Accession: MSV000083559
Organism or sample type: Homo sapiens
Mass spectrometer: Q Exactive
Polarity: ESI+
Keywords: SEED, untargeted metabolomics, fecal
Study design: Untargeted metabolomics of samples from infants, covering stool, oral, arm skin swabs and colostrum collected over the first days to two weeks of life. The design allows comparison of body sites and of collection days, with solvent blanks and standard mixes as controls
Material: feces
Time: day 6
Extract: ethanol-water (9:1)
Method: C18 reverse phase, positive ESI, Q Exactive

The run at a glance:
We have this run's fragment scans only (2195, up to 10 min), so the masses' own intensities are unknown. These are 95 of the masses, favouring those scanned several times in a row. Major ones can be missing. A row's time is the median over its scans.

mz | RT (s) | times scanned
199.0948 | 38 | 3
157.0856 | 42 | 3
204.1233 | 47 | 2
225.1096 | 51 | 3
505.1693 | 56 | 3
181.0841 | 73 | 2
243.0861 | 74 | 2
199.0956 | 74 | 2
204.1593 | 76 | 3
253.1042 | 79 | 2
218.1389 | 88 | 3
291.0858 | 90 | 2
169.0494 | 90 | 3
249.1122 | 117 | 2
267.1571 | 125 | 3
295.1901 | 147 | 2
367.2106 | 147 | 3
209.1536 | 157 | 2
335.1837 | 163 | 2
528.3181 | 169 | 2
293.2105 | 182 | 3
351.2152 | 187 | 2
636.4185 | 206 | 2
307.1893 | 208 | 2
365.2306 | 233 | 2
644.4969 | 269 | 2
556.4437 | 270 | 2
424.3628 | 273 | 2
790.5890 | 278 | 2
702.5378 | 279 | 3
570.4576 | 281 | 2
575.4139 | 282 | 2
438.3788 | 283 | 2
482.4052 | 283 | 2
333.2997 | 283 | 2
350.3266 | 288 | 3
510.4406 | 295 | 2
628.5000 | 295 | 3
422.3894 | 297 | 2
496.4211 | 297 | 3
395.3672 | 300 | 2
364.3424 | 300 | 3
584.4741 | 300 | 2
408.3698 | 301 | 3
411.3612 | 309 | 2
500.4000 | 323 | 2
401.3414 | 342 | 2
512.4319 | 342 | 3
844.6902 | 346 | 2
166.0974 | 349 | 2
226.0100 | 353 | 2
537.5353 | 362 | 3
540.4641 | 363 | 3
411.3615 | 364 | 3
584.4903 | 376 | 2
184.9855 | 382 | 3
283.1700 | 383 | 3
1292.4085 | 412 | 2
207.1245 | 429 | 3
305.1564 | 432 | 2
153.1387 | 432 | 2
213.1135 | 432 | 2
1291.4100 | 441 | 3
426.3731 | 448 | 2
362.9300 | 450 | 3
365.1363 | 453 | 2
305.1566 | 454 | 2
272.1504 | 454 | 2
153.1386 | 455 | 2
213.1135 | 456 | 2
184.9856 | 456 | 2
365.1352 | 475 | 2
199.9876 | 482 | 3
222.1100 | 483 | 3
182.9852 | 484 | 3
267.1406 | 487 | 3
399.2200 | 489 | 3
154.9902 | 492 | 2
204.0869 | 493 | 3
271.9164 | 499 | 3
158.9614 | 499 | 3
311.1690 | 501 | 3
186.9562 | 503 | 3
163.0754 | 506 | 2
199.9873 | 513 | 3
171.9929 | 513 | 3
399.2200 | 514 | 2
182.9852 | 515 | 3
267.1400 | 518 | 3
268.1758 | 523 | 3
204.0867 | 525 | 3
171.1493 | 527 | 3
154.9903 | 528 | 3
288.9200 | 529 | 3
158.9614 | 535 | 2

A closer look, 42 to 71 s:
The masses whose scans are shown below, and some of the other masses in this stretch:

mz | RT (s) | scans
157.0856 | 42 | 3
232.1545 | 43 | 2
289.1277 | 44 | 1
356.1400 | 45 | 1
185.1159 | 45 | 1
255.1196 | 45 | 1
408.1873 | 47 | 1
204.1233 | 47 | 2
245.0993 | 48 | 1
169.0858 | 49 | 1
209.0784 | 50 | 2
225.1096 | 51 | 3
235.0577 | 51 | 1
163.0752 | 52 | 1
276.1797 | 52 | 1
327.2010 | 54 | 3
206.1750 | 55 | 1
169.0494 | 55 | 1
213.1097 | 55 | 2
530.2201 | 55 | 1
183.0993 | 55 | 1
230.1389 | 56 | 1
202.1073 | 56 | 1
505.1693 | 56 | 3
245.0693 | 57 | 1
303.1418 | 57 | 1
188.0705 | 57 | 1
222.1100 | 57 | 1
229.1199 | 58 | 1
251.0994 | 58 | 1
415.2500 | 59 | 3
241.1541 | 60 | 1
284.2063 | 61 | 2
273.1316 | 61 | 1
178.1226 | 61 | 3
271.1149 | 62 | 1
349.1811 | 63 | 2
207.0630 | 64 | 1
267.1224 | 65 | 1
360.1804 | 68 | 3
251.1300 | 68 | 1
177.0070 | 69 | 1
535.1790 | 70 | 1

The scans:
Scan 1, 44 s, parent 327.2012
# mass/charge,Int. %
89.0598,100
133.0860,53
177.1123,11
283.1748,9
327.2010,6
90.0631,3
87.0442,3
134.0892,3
Tentatively heptaethylene glycol, OCCOCCOCCOCCOCCOCCOCCO (C14H30O8, [M+H]+). Likely class: Organooxygen compounds.
Candidates for C14H30O8 [M+H]+, with the chance of each:
- heptaethylene glycol, OCCOCCOCCOCCOCCOCCOCCO (0.59)
- something else (0.41)
Peak assignments:
- 89.0598 C4H9O2+
- 133.0860 C6H13O3+
- 177.1123 C8H17O4+
- 283.1748 C12H27O7+
- 327.2010 C14H31O8+ precursor

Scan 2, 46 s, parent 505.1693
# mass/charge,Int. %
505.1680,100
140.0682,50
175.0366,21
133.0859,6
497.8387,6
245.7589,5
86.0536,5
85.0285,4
The ion is C23H30NaO11+. This scan alone may not settle the call.

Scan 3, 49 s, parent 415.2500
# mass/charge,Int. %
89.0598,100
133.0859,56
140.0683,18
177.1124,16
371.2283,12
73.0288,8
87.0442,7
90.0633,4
Fragments with one fitting formula: 89.0598 C4H9O2+, 87.0442 C4H7O2+, 73.0288 C3H5O2+. Often a marker: 89.0598 (polyethylene glycol unit); isomers are possible.

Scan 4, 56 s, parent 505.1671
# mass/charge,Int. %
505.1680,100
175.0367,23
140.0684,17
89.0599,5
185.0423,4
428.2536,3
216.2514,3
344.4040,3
Ion formula probably C23H30NaO11+. This scan alone may not settle the call.
Peak assignments:
- 89.0599 C4H9O2+
- 175.0367 C8H8NaO3+
- 185.0423 C6H10NaO5+
- 505.1680 C23H30NaO11+ precursor

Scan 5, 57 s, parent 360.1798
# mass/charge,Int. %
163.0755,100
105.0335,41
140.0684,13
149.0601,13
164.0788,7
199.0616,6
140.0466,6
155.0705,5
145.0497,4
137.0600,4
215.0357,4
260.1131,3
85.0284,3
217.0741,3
Tentatively Di(propylene glycol) dibenzoate, CC(COCC(C)OC(=O)c1ccccc1)OC(=O)c1ccccc1 (C20H22O5, [M+NH4]+). Likely class: Benzene and substituted derivatives.
Candidates for C20H22O5 [M+NH4]+, with the chance of each:
- Di(propylene glycol) dibenzoate, CC(COCC(C)OC(=O)c1ccccc1)OC(=O)c1ccccc1 (0.60)
- 2-(2-benzoyloxypropoxy)propyl benzoate, CC(COC(=O)c1ccccc1)OCC(C)OC(=O)c1ccccc1 (0.14)
- 2-(1-benzoyloxypropan-2-yloxy)propyl benzoate, CC(COC(=O)c1ccccc1)OC(C)COC(=O)c1ccccc1 (0.06)
- 3-(3-benzoyloxypropoxy)propyl benzoate, O=C(OCCCOCCCOC(=O)c1ccccc1)c1ccccc1 (0.04)
- something else (0.16)
Peak assignments:
- 105.0335 C7H5O+
- 145.0497 C6H9O4+
- 149.0601 C9H9O2+
- 155.0705 C8H11O3+
- 163.0755 C10H11O2+
- 199.0616 C9H11O5+

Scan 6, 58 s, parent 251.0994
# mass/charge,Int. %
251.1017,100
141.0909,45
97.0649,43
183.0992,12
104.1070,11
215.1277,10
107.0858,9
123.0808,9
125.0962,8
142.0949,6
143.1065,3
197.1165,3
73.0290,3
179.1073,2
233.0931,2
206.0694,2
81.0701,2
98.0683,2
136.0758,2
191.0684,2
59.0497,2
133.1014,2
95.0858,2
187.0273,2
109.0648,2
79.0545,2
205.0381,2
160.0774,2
Ion formula probably C10H16N2NaO4+. This ion alone may not settle the call.
Peak assignments:
- 59.0497 C3H7O+
- 73.0290 C3H5O2+
- 81.0701 C6H9+
- 95.0858 C7H11+
- 97.0649 C6H9O+
- 104.1070 C5H14NO+
- 107.0858 C8H11+
- 123.0808 C8H11O+
- 125.0962 C8H13O+
- 133.1014 C10H13+
- 136.0758 C8H10NO+
- 141.0909 C8H13O2+
- 143.1065 C8H15O2+
- 183.0992 C8H16NaO3+
- 191.0684 C9H12NaO3+
- 251.1017 C10H16N2NaO4+ precursor

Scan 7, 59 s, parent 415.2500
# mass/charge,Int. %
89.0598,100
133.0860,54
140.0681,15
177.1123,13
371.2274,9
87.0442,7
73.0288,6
Fragments with one fitting formula: 89.0598 C4H9O2+, 87.0442 C4H7O2+, 73.0288 C3H5O2+. Often a marker: 89.0598 (polyethylene glycol unit); isomers are possible. Formula candidates: C22H39O5S+, score 0.17.

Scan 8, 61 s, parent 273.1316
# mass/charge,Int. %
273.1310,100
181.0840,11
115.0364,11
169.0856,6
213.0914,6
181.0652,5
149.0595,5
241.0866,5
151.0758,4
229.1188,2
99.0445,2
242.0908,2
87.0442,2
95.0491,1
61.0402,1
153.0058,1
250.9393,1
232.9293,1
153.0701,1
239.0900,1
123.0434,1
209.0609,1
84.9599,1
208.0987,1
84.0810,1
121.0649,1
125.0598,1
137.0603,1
Ion formula probably C11H22NaO6+. This scan alone may not settle the call.
Peak assignments:
- 87.0442 C4H7O2+
- 95.0491 C6H7O+
- 99.0445 C5H7O2+
- 115.0364 C3H8NaO3+
- 121.0649 C8H9O+
- 123.0434 C7H7O2+
- 125.0598 C7H9O2+
- 137.0603 C8H9O2+
- 149.0595 C9H9O2+
- 151.0758 C9H11O2+
- 169.0856 C9H13O3+
- 181.0840 C8H14NaO3+
- 273.1310 C11H22NaO6+ precursor

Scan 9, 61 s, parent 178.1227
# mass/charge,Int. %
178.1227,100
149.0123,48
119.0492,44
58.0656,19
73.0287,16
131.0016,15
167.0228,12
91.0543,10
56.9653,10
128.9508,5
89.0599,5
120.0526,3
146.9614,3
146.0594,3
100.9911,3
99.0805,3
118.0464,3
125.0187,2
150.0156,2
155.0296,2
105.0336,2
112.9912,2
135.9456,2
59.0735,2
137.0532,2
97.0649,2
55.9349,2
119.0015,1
The ion is C11H16NO+.

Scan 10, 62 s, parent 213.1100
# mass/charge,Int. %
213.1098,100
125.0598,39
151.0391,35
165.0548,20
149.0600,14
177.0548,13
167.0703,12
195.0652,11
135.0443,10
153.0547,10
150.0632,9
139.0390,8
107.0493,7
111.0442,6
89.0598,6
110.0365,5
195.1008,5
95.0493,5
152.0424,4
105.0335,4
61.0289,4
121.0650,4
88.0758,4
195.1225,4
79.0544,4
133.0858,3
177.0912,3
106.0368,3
Ion formula probably C9H18NaO4+. This spectrum alone may not be enough to confirm it.

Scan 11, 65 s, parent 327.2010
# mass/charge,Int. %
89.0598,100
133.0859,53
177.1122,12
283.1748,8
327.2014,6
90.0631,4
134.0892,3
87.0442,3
Tentatively heptaethylene glycol, OCCOCCOCCOCCOCCOCCOCCO (C14H30O8, [M+H]+). Likely class: Organooxygen compounds.
Candidates for C14H30O8 [M+H]+, with the chance of each:
- heptaethylene glycol, OCCOCCOCCOCCOCCOCCOCCO (0.58)
- something else (0.42)
Peak assignments:
- 89.0598 C4H9O2+
- 133.0859 C6H13O3+
- 177.1122 C8H17O4+
- 283.1748 C12H27O7+
- 327.2014 C14H31O8+ precursor

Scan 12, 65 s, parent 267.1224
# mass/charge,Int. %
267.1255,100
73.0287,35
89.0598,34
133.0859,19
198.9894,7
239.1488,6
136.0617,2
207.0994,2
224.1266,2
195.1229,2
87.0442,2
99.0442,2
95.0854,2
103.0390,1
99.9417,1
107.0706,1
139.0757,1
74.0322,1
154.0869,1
Fragments with one fitting formula: 89.0598 C4H9O2+, 87.0442 C4H7O2+, 73.0287 C3H5O2+. Often a marker: 89.0598 (polyethylene glycol unit); isomers are possible. Formula candidates: C14H19O5+, score 0.42.

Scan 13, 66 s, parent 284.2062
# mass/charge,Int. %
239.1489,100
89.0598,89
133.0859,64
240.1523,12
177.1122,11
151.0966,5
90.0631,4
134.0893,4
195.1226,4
Tentatively 3,6,9,12,15-Pentaoxaheptadecan-1-ol, CCOCCOCCOCCOCCOCCO (C12H26O6, [M+NH4]+). Likely class: Organooxygen compounds.
Candidates for C12H26O6 [M+NH4]+, with the chance of each:
- 3,6,9,12,15-Pentaoxaheptadecan-1-ol, CCOCCOCCOCCOCCOCCO (0.55)
- something else (0.45)
Peak assignments:
- 89.0598 C4H9O2+
- 133.0859 C6H13O3+
- 151.0966 C6H15O4+
- 239.1489 C10H23O6+

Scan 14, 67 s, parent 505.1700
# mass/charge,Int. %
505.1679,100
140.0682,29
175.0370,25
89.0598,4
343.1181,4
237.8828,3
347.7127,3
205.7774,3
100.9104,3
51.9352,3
Ion formula probably C23H30NaO11+. This scan alone may not settle the call.

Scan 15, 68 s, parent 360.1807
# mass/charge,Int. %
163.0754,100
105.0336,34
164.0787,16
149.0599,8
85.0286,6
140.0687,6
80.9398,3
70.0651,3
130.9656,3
Tentatively Di(propylene glycol) dibenzoate, CC(COCC(C)OC(=O)c1ccccc1)OC(=O)c1ccccc1 (C20H22O5, [M+NH4]+). Likely class: Benzene and substituted derivatives.
Candidates for C20H22O5 [M+NH4]+, with the chance of each:
- Di(propylene glycol) dibenzoate, CC(COCC(C)OC(=O)c1ccccc1)OC(=O)c1ccccc1 (0.62)
- 2-(2-benzoyloxypropoxy)propyl benzoate, CC(COC(=O)c1ccccc1)OCC(C)OC(=O)c1ccccc1 (0.14)
- 2-(1-benzoyloxypropan-2-yloxy)propyl benzoate, CC(COC(=O)c1ccccc1)OC(C)COC(=O)c1ccccc1 (0.06)
- 3-(3-benzoyloxypropoxy)propyl benzoate, O=C(OCCCOCCCOC(=O)c1ccccc1)c1ccccc1 (0.04)
- something else (0.14)
Peak assignments:
- 85.0286 C4H5O2+
- 105.0336 C7H5O+
- 149.0599 C9H9O2+
- 163.0754 C10H11O2+

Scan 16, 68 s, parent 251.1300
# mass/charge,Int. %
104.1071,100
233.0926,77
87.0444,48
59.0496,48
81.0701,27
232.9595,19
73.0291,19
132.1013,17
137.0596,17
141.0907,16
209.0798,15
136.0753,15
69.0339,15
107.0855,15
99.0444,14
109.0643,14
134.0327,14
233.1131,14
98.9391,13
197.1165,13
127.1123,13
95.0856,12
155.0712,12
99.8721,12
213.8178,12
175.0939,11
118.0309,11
Fragments with one fitting formula: 155.0712 C8H11O3+, 127.1123 C8H15O+, 107.0855 C8H11+, 95.0856 C7H11+, 87.0444 C4H7O2+, 81.0701 C6H9+, 73.0291 C3H5O2+, 59.0496 C3H7O+.

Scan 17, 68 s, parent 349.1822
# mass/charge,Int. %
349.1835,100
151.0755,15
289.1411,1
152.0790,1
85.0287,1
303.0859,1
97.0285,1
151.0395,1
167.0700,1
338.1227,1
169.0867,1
[M+Na]+ of C14H30O8; a weak lead is heptaethylene glycol, OCCOCCOCCOCCOCCOCCOCCO or something close to it. This ion alone may not settle the call.
Peak assignments:
- 85.0287 C4H5O2+
- 97.0285 C5H5O2+
- 151.0395 C8H7O3+
- 151.0755 C9H11O2+
- 349.1835 C14H30NaO8+ precursor

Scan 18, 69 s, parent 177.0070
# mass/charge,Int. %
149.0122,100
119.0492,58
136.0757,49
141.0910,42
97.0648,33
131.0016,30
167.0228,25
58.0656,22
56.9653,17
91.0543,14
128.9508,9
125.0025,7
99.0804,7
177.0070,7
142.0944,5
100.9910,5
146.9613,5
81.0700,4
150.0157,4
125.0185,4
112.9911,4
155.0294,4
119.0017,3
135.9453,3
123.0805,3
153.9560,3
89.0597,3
Likely calcium adduct ion: CaC4H9O5+.

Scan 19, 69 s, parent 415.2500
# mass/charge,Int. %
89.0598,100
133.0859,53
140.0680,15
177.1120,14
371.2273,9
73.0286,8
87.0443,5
Fragments with one fitting formula: 89.0598 C4H9O2+, 87.0443 C4H7O2+, 73.0286 C3H5O2+. Often a marker: 89.0598 (polyethylene glycol unit); isomers are possible. Formula candidates: C22H39O5S+, score 0.21.

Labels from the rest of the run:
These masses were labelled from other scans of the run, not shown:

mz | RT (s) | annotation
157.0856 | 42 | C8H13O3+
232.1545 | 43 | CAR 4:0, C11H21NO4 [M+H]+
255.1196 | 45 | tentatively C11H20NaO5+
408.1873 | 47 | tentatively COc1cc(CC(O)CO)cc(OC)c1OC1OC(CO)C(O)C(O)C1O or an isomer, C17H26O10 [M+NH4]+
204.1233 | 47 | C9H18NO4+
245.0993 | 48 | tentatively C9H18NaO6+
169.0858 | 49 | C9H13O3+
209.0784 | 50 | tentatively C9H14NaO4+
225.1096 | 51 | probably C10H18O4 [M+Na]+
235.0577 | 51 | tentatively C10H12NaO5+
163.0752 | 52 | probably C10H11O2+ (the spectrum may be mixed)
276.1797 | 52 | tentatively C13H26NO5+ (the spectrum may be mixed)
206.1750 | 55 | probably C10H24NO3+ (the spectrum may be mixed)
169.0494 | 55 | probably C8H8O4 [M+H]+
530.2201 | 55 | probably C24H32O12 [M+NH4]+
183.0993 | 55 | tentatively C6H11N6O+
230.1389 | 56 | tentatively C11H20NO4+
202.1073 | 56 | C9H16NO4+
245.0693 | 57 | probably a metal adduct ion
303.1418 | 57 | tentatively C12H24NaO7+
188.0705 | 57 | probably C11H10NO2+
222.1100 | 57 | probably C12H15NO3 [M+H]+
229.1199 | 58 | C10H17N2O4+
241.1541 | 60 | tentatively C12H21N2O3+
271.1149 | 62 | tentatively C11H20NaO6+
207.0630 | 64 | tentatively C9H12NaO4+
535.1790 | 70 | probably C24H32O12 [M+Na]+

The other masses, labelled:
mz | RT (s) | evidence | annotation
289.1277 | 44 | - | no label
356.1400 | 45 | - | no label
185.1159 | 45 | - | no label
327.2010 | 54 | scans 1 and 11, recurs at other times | tentatively heptaethylene glycol, C14H30O8 [M+H]+, usually a lab contaminant (perhaps background, or a peak's tail)
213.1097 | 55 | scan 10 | tentatively C9H18NaO4+
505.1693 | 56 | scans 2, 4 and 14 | probably C23H30NaO11+
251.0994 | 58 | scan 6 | tentatively C10H16N2NaO4+
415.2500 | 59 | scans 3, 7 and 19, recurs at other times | no label (perhaps background, or a peak's tail)
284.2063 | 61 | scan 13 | tentatively 3,6,9,12,15-Pentaoxaheptadecan-1-ol, C12H26O6 [M+NH4]+, usually a lab contaminant
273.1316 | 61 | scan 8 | tentatively C11H22NaO6+
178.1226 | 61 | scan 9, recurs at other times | probably C11H16NO+ (perhaps background, or a peak's tail)
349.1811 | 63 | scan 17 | tentatively heptaethylene glycol or an isomer, C14H30O8 [M+Na]+, usually a lab contaminant
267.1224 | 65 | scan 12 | no label
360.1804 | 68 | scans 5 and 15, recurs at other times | tentatively Di(propylene glycol) dibenzoate, C20H22O5 [M+NH4]+, usually a lab contaminant (perhaps background, or a peak's tail)
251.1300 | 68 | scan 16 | no label
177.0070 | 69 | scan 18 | probably a calcium adduct ion